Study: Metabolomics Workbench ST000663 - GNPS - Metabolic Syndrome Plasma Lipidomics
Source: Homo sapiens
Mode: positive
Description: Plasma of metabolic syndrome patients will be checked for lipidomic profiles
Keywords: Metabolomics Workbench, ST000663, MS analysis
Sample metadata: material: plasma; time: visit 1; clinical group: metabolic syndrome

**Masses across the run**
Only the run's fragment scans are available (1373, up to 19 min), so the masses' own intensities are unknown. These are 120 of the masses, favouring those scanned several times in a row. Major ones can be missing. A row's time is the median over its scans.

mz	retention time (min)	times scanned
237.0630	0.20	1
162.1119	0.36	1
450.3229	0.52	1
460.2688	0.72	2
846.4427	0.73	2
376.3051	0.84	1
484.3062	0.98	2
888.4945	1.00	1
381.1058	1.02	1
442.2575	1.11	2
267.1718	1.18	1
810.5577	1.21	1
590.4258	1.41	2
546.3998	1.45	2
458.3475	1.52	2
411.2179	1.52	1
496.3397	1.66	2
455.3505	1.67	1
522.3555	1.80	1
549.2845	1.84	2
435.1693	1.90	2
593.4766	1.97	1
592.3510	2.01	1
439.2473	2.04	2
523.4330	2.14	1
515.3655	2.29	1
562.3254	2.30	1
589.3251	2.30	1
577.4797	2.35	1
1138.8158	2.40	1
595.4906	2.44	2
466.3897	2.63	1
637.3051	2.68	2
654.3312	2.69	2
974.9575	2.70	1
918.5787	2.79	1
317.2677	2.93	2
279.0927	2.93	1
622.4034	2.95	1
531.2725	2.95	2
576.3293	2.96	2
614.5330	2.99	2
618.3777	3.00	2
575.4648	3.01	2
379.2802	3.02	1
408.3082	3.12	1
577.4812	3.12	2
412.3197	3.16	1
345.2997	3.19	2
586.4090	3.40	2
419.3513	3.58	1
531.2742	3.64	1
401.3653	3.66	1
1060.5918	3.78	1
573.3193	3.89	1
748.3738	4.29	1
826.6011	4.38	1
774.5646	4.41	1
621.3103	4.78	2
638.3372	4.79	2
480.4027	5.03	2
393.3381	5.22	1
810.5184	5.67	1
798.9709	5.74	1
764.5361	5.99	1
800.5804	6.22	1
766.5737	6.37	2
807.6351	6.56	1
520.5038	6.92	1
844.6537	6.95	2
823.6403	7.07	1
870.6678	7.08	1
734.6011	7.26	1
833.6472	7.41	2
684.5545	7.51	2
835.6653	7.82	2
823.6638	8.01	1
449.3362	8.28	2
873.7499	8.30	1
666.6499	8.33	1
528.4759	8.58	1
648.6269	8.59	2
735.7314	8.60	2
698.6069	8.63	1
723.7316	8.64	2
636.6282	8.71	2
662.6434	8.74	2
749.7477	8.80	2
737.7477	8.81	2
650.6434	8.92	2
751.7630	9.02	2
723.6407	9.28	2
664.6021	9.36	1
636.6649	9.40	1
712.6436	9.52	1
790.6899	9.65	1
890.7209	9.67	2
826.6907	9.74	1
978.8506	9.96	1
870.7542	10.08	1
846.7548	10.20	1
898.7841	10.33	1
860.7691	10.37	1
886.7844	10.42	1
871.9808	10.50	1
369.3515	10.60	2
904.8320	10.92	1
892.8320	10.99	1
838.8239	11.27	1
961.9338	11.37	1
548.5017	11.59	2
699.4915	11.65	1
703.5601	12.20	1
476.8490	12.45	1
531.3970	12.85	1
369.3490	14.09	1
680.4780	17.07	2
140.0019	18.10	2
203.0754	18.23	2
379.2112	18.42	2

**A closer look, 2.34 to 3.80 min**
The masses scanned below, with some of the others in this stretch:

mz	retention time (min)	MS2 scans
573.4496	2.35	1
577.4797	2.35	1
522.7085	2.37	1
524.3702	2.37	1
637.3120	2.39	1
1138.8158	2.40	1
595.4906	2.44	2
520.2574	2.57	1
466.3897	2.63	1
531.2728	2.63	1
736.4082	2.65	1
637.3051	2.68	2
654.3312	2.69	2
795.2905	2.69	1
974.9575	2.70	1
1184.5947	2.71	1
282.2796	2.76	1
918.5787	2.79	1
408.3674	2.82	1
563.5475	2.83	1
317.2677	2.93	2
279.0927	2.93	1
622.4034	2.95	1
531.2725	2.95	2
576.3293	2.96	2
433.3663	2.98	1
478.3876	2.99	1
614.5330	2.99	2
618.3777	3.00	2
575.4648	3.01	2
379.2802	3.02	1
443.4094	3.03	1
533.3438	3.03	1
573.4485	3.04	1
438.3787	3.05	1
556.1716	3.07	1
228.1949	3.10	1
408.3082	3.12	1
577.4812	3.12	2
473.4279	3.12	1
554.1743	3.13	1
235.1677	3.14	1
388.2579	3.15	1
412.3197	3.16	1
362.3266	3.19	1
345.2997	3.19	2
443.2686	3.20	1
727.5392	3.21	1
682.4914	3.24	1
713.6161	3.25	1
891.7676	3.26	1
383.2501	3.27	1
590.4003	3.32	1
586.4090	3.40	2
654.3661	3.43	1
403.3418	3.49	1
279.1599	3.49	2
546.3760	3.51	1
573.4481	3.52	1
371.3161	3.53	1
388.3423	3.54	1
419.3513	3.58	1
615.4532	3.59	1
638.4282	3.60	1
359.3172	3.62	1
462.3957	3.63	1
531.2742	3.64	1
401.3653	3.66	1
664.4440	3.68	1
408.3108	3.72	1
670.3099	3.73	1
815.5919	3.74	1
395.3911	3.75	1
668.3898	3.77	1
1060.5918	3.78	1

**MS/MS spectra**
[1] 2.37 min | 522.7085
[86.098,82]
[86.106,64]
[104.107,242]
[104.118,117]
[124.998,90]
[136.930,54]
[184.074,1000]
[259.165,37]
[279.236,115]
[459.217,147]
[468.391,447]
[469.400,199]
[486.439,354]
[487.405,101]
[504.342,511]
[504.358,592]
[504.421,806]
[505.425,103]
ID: Fragments with one fitting formula: 104.118 C4H14N3+, 104.107 C5H14NO+. Possible markers: 104.107 (choline).

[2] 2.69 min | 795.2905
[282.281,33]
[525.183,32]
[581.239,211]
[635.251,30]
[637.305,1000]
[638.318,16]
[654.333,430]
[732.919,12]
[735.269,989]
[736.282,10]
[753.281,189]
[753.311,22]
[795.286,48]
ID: Mass differences fit C2H2O to 753.281, C2H4O2 to 735.269.

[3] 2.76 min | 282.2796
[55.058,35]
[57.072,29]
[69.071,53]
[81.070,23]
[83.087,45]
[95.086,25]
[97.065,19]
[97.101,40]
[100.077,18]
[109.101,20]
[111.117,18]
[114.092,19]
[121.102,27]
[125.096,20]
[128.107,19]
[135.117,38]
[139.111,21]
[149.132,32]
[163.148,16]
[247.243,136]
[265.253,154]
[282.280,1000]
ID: A weak lead: FA 18:1 amide, C18H35NO, [M+H]+.
Assigned peaks:
  282.280 C18H36NO+ precursor
  265.253 C18H33O+ (loss of NH3)
  247.243 C18H31+ (loss of H2O + NH3)
  149.132 C11H17+
  139.111 C9H15O+
  135.117 C10H15+
  128.107 C7H14NO+
  125.096 C8H13O+
  121.102 C9H13+
  114.092 C6H12NO+
  111.117 C8H15+
  109.101 C8H13+
  100.077 C5H10NO+
  97.101 C7H13+
  97.065 C6H9O+
  95.086 C7H11+
  83.087 C6H11+
  81.070 C6H9+

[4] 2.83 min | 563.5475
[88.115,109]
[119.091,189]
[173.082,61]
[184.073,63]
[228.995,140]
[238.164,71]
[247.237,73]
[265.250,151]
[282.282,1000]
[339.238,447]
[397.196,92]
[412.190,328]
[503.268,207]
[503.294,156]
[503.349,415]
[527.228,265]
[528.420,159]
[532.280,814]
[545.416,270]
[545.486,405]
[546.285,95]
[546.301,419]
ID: Appears at about the same time as scan 3, and the two masses fit one molecule, C18H35NO, as [M+H]+ there and [2M+H]+ here. The ion is then C36H71N2O2+.

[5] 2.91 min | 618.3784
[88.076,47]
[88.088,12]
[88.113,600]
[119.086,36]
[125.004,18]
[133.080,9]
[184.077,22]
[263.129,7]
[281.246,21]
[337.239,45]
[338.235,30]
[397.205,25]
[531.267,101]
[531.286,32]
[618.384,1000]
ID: Fragments with one fitting formula: 119.086 C9H11+, 88.076 C4H10NO+.

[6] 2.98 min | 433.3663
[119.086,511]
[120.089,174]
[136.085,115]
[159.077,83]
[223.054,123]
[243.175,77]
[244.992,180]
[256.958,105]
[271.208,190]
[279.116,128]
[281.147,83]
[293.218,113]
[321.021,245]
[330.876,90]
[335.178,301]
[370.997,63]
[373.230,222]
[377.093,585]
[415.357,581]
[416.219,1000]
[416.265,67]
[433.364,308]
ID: Mass differences fit H2O to 415.357. Fragments with one fitting formula: 119.086 C9H11+.

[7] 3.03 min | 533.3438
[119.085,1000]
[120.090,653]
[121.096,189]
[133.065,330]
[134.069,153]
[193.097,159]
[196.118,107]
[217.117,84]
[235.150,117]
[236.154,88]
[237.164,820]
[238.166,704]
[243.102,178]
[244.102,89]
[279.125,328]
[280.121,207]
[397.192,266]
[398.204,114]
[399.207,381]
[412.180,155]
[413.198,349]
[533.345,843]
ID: Fragments with one fitting formula: 121.096 C4H13N2O2+, 119.085 C9H11+.

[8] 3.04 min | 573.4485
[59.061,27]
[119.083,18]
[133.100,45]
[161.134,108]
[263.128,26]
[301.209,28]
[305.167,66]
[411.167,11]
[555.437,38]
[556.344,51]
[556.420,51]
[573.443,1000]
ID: Mass differences fit NH3 to 556.420, H2O to 555.437. Fragments with one fitting formula: 59.061 C2H7N2+.

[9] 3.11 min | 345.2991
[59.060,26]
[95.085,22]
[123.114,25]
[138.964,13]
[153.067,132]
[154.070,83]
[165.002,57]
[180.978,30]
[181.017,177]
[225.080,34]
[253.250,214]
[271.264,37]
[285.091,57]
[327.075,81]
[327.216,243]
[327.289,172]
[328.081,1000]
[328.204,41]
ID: Ion formula C20H41O4+; adduct and structure open. A better scan would help confirm this. Some main peaks are unassigned, so the spectrum may be mixed.

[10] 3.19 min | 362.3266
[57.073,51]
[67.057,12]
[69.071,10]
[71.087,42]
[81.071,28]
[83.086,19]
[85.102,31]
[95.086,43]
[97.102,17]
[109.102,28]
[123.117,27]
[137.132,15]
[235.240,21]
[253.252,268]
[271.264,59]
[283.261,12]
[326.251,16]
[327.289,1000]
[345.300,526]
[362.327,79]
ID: Likely the lipid MG 17:0 (C20H40O4, [M+NH4]+).
Assigned peaks:
  362.327 C20H44NO4+ precursor
  345.300 C20H41O4+ (loss of NH3)
  327.289 C20H39O3+ (loss of H2O + NH3)
  271.264 C17H35O2+ (loss of C3H9NO2)
  253.252 C17H33O+
  95.086 C7H11+

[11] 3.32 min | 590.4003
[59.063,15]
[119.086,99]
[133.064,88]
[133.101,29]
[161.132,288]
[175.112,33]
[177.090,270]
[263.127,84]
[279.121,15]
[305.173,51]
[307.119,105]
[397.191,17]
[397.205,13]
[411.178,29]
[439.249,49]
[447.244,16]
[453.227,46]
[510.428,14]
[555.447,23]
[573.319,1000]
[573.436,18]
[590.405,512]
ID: Fragments with one fitting formula: 161.132 C12H17+, 119.086 C9H11+.

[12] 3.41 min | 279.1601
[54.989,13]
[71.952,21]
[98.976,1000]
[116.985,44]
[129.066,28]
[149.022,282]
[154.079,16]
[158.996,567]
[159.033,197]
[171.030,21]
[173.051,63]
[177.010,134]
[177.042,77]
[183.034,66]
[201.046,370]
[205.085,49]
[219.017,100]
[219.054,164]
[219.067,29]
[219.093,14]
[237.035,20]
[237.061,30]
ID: Reads as calcium adduct ion (CaC10H27N2O4+).

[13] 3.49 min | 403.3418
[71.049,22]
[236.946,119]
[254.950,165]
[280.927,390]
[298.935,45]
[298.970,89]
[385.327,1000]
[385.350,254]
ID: Ion formula C23H47O5+; adduct and structure open. A better scan would help confirm this.

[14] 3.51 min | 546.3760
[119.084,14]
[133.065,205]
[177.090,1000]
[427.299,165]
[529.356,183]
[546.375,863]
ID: Ranked ion formulas (unconfirmed): C32H52NO6+ 0.36.

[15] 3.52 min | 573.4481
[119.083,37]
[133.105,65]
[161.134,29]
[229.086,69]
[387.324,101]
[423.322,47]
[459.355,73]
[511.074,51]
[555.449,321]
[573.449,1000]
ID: Ion formula probably C36H61O5+. A better scan would help confirm this.

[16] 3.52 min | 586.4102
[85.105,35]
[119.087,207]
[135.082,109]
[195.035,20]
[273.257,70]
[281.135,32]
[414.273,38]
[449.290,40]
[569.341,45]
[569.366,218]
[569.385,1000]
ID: Mass differences fit NH3 to 569.385. Fragments with one fitting formula: 119.087 C9H11+.

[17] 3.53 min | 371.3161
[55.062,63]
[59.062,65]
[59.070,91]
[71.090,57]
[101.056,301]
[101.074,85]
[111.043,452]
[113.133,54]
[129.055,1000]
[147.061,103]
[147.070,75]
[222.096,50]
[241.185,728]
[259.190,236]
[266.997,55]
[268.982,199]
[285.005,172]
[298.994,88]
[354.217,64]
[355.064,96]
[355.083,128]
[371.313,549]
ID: Ion formula C22H43O4+; adduct and structure open. A better scan would help confirm this.
Assigned peaks:
  371.313 C22H43O4+ precursor
  259.190 C14H27O4+
  129.055 C6H9O3+
  113.133 C8H17+
  111.043 C6H7O2+

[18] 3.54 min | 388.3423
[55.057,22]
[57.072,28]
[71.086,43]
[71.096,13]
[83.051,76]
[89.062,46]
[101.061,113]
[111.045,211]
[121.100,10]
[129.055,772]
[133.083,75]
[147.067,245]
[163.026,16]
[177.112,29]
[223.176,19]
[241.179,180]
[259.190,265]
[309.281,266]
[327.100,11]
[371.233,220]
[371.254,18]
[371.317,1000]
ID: [M+NH4]+ of C22H42O4; probably Di(2-ethylhexyl) adipate, CCCCC(CC)COC(=O)CCCCC(=O)OCC(CC)CCCC or a near isomer. Class: Fatty Acyls.
Possible structures for C22H42O4 [M+NH4]+ (probability):
  Di(2-ethylhexyl) adipate, CCCCC(CC)COC(=O)CCCCC(=O)OCC(CC)CCCC, p=42%
  Dioctyl adipate, CCCCCCCCOC(=O)CCCCC(=O)OCCCCCCCC, p=7%
  something else, p=51%
Assigned peaks:
  371.317 C22H43O4+ (loss of NH3)
  309.281 C20H37O2+
  259.190 C14H27O4+
  129.055 C6H9O3+
  101.061 C5H9O2+
  71.086 C5H11+

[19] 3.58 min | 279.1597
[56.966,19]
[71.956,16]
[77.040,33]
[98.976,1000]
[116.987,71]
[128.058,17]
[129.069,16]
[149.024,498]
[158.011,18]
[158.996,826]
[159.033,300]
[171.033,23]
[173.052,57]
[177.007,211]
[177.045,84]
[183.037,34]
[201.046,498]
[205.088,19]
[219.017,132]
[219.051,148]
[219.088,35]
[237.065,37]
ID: Reads as calcium adduct ion (CaC10H27N2O4+).

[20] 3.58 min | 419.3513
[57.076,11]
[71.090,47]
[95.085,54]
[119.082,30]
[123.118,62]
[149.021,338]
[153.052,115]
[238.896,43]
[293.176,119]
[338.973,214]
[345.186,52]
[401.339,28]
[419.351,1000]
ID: Ion formula probably C27H47O3+.

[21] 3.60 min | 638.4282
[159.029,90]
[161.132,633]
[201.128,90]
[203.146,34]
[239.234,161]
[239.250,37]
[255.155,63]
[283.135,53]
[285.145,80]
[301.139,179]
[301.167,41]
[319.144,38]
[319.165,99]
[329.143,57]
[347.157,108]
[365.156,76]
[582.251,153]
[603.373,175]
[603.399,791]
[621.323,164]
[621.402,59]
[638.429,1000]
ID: Ion formula probably C35H60NO9+. A better scan would help confirm this.

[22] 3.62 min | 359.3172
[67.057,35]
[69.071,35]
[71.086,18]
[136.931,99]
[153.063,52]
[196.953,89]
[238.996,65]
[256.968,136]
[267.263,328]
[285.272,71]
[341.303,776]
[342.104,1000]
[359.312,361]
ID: Ion formula C21H43O4+; adduct and structure open. Some main peaks are unassigned, so the spectrum may be mixed.

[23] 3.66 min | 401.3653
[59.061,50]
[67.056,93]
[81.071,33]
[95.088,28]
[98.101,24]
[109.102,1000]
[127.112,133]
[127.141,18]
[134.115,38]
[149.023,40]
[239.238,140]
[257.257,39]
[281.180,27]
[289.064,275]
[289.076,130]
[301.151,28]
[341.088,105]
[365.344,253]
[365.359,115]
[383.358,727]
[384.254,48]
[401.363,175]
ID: Mass differences fit H2O to 383.358, 2 H2O to 365.344. Fragments with one fitting formula: 109.102 C8H13+, 59.061 C2H7N2+.

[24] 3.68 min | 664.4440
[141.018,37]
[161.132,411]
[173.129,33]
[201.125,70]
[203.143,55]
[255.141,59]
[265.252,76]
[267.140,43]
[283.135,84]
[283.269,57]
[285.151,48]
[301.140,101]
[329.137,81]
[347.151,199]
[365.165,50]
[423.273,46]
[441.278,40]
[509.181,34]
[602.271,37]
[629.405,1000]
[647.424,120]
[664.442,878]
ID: Ion formula probably C37H62NO9+.
Assigned peaks:
  664.442 C37H62NO9+ precursor
  629.405 C37H57O8+ (loss of H2O + NH3)
  423.273 C24H39O6+
  347.151 C19H23O6+
  329.137 C19H21O5+
  285.151 C18H21O3+
  267.140 C18H19O2+
  265.252 C18H33O+
  203.143 C14H19O+
  161.132 C12H17+

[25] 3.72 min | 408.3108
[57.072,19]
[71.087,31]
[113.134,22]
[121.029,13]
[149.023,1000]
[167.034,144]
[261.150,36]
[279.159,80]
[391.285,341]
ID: C24H42NO4+; most likely C24H38O4 as [M+NH4]+. No structure assigned. Class: Benzene and substituted derivatives.
Assigned peaks:
  391.285 C24H39O4+ (loss of NH3)
  279.159 C16H23O4+
  167.034 C8H7O4+
  149.023 C8H5O3+

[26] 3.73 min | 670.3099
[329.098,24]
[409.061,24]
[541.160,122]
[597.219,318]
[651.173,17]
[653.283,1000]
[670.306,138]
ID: Mass differences fit NH3 to 653.283. Ranked ion formulas (unconfirmed): C32H48NO14+ 0.31.

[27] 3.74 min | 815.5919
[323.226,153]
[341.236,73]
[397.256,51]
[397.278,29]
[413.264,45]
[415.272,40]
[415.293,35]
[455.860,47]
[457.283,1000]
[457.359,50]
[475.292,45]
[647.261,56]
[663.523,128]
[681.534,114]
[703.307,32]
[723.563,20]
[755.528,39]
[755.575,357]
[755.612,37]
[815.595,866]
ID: Ion formula probably C44H84N2O9P+. A better scan would help confirm this.
Assigned peaks:
  815.595 C44H84N2O9P+ precursor
  457.359 C25H50N2O3P+

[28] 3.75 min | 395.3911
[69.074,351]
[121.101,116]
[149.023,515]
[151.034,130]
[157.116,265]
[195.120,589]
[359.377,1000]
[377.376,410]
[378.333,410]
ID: Ion formula probably C26H51O2+. A better scan would help confirm this.

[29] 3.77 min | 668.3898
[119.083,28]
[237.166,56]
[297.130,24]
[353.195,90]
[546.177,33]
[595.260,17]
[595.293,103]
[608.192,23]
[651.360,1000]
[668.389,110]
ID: Ranked ion formulas (unconfirmed): C37H54N3O8+ 0.21.

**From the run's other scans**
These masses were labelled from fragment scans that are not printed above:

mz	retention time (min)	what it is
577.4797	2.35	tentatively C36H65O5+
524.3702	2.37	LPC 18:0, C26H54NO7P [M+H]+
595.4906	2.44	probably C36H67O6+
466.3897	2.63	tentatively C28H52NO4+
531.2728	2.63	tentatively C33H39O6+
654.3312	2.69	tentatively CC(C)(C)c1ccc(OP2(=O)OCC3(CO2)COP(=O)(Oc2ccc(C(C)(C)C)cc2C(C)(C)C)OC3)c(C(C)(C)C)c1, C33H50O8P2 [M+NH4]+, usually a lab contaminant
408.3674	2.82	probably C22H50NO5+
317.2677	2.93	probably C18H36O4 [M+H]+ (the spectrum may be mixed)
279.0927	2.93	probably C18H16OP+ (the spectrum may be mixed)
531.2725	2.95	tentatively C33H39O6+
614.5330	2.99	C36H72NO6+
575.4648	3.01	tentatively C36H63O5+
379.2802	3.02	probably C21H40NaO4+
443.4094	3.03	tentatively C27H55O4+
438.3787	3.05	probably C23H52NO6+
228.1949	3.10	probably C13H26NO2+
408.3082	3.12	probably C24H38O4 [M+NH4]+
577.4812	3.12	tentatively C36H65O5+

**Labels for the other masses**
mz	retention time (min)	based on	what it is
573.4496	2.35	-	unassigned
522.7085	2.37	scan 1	unassigned
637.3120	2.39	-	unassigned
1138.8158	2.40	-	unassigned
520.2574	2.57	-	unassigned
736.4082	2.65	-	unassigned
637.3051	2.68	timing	probably [M+H]+ of the molecule that gives 654.3312 (C33H50O8P2), usually a lab contaminant
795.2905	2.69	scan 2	unassigned
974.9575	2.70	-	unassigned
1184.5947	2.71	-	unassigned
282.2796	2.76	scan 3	tentatively FA 18:1 amide, C18H35NO [M+H]+, usually a lab contaminant
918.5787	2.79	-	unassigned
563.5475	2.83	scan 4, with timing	probably [2M+H]+ of the molecule that gives 282.2796 (tentatively FA 18:1 amide), usually a lab contaminant
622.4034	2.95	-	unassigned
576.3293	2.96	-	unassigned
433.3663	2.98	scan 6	unassigned
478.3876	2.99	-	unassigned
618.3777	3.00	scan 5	unassigned
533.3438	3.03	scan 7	unassigned
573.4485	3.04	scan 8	unassigned
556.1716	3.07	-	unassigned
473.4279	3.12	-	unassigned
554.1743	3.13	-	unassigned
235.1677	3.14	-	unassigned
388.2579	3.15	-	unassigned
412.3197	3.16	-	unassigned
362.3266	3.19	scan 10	likely MG 17:0, C20H40O4 [M+NH4]+
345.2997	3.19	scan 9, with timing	probably [M+H]+ of the molecule that gives 362.3266 (likely MG 17:0)
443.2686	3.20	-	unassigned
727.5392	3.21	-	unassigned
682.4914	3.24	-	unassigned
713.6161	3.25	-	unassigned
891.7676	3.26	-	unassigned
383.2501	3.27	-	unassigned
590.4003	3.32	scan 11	unassigned
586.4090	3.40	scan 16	unassigned
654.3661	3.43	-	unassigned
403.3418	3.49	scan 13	probably C23H47O5+
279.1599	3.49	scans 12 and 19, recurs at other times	probably a calcium adduct ion (perhaps background, or a peak's tail)
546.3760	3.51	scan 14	unassigned
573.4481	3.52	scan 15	tentatively C36H61O5+
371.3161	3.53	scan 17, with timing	probably [M+H]+ of the molecule that gives 388.3423 (likely Di(2-ethylhexyl) adipate or an isomer), usually a lab contaminant
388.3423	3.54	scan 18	likely Di(2-ethylhexyl) adipate or an isomer, C22H42O4 [M+NH4]+, usually a lab contaminant
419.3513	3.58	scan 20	tentatively C27H47O3+
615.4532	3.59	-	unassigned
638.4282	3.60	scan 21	tentatively C35H60NO9+
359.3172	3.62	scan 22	probably C21H43O4+ (the spectrum may be mixed)
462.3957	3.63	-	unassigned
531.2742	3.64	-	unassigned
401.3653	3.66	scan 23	unassigned
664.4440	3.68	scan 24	tentatively C37H62NO9+
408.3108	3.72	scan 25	probably C24H38O4 [M+NH4]+
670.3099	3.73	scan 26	unassigned
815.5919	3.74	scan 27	tentatively C44H84N2O9P+
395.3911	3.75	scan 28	tentatively C26H51O2+
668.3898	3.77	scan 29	unassigned
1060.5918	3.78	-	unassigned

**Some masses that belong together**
- At 2.69 min, 2 masses probably come from one molecule, tentatively CC(C)(C)c1ccc(OP2(=O)OCC3(CO2)COP(=O)(Oc2ccc(C(C)(C)C)cc2C(C)(C)C)OC3)c(C(C)(C)C)c1 (C33H50O8P2), usually a lab contaminant: 654.3312 [M+NH4]+ and 637.3051 [M+H]+.
- At 2.76 min, 2 masses probably come from one molecule, tentatively FA 18:1 amide (C18H35NO), usually a lab contaminant: 282.2796 [M+H]+ and 563.5475 [2M+H]+.
- At 3.19 min, 2 masses probably come from one molecule, likely MG 17:0 (C20H40O4): 362.3266 [M+NH4]+ and 345.2997 [M+H]+.
- At 3.54 min, 2 masses probably come from one molecule, likely Di(2-ethylhexyl) adipate or an isomer (C22H42O4), usually a lab contaminant: 388.3423 [M+NH4]+ and 371.3161 [M+H]+.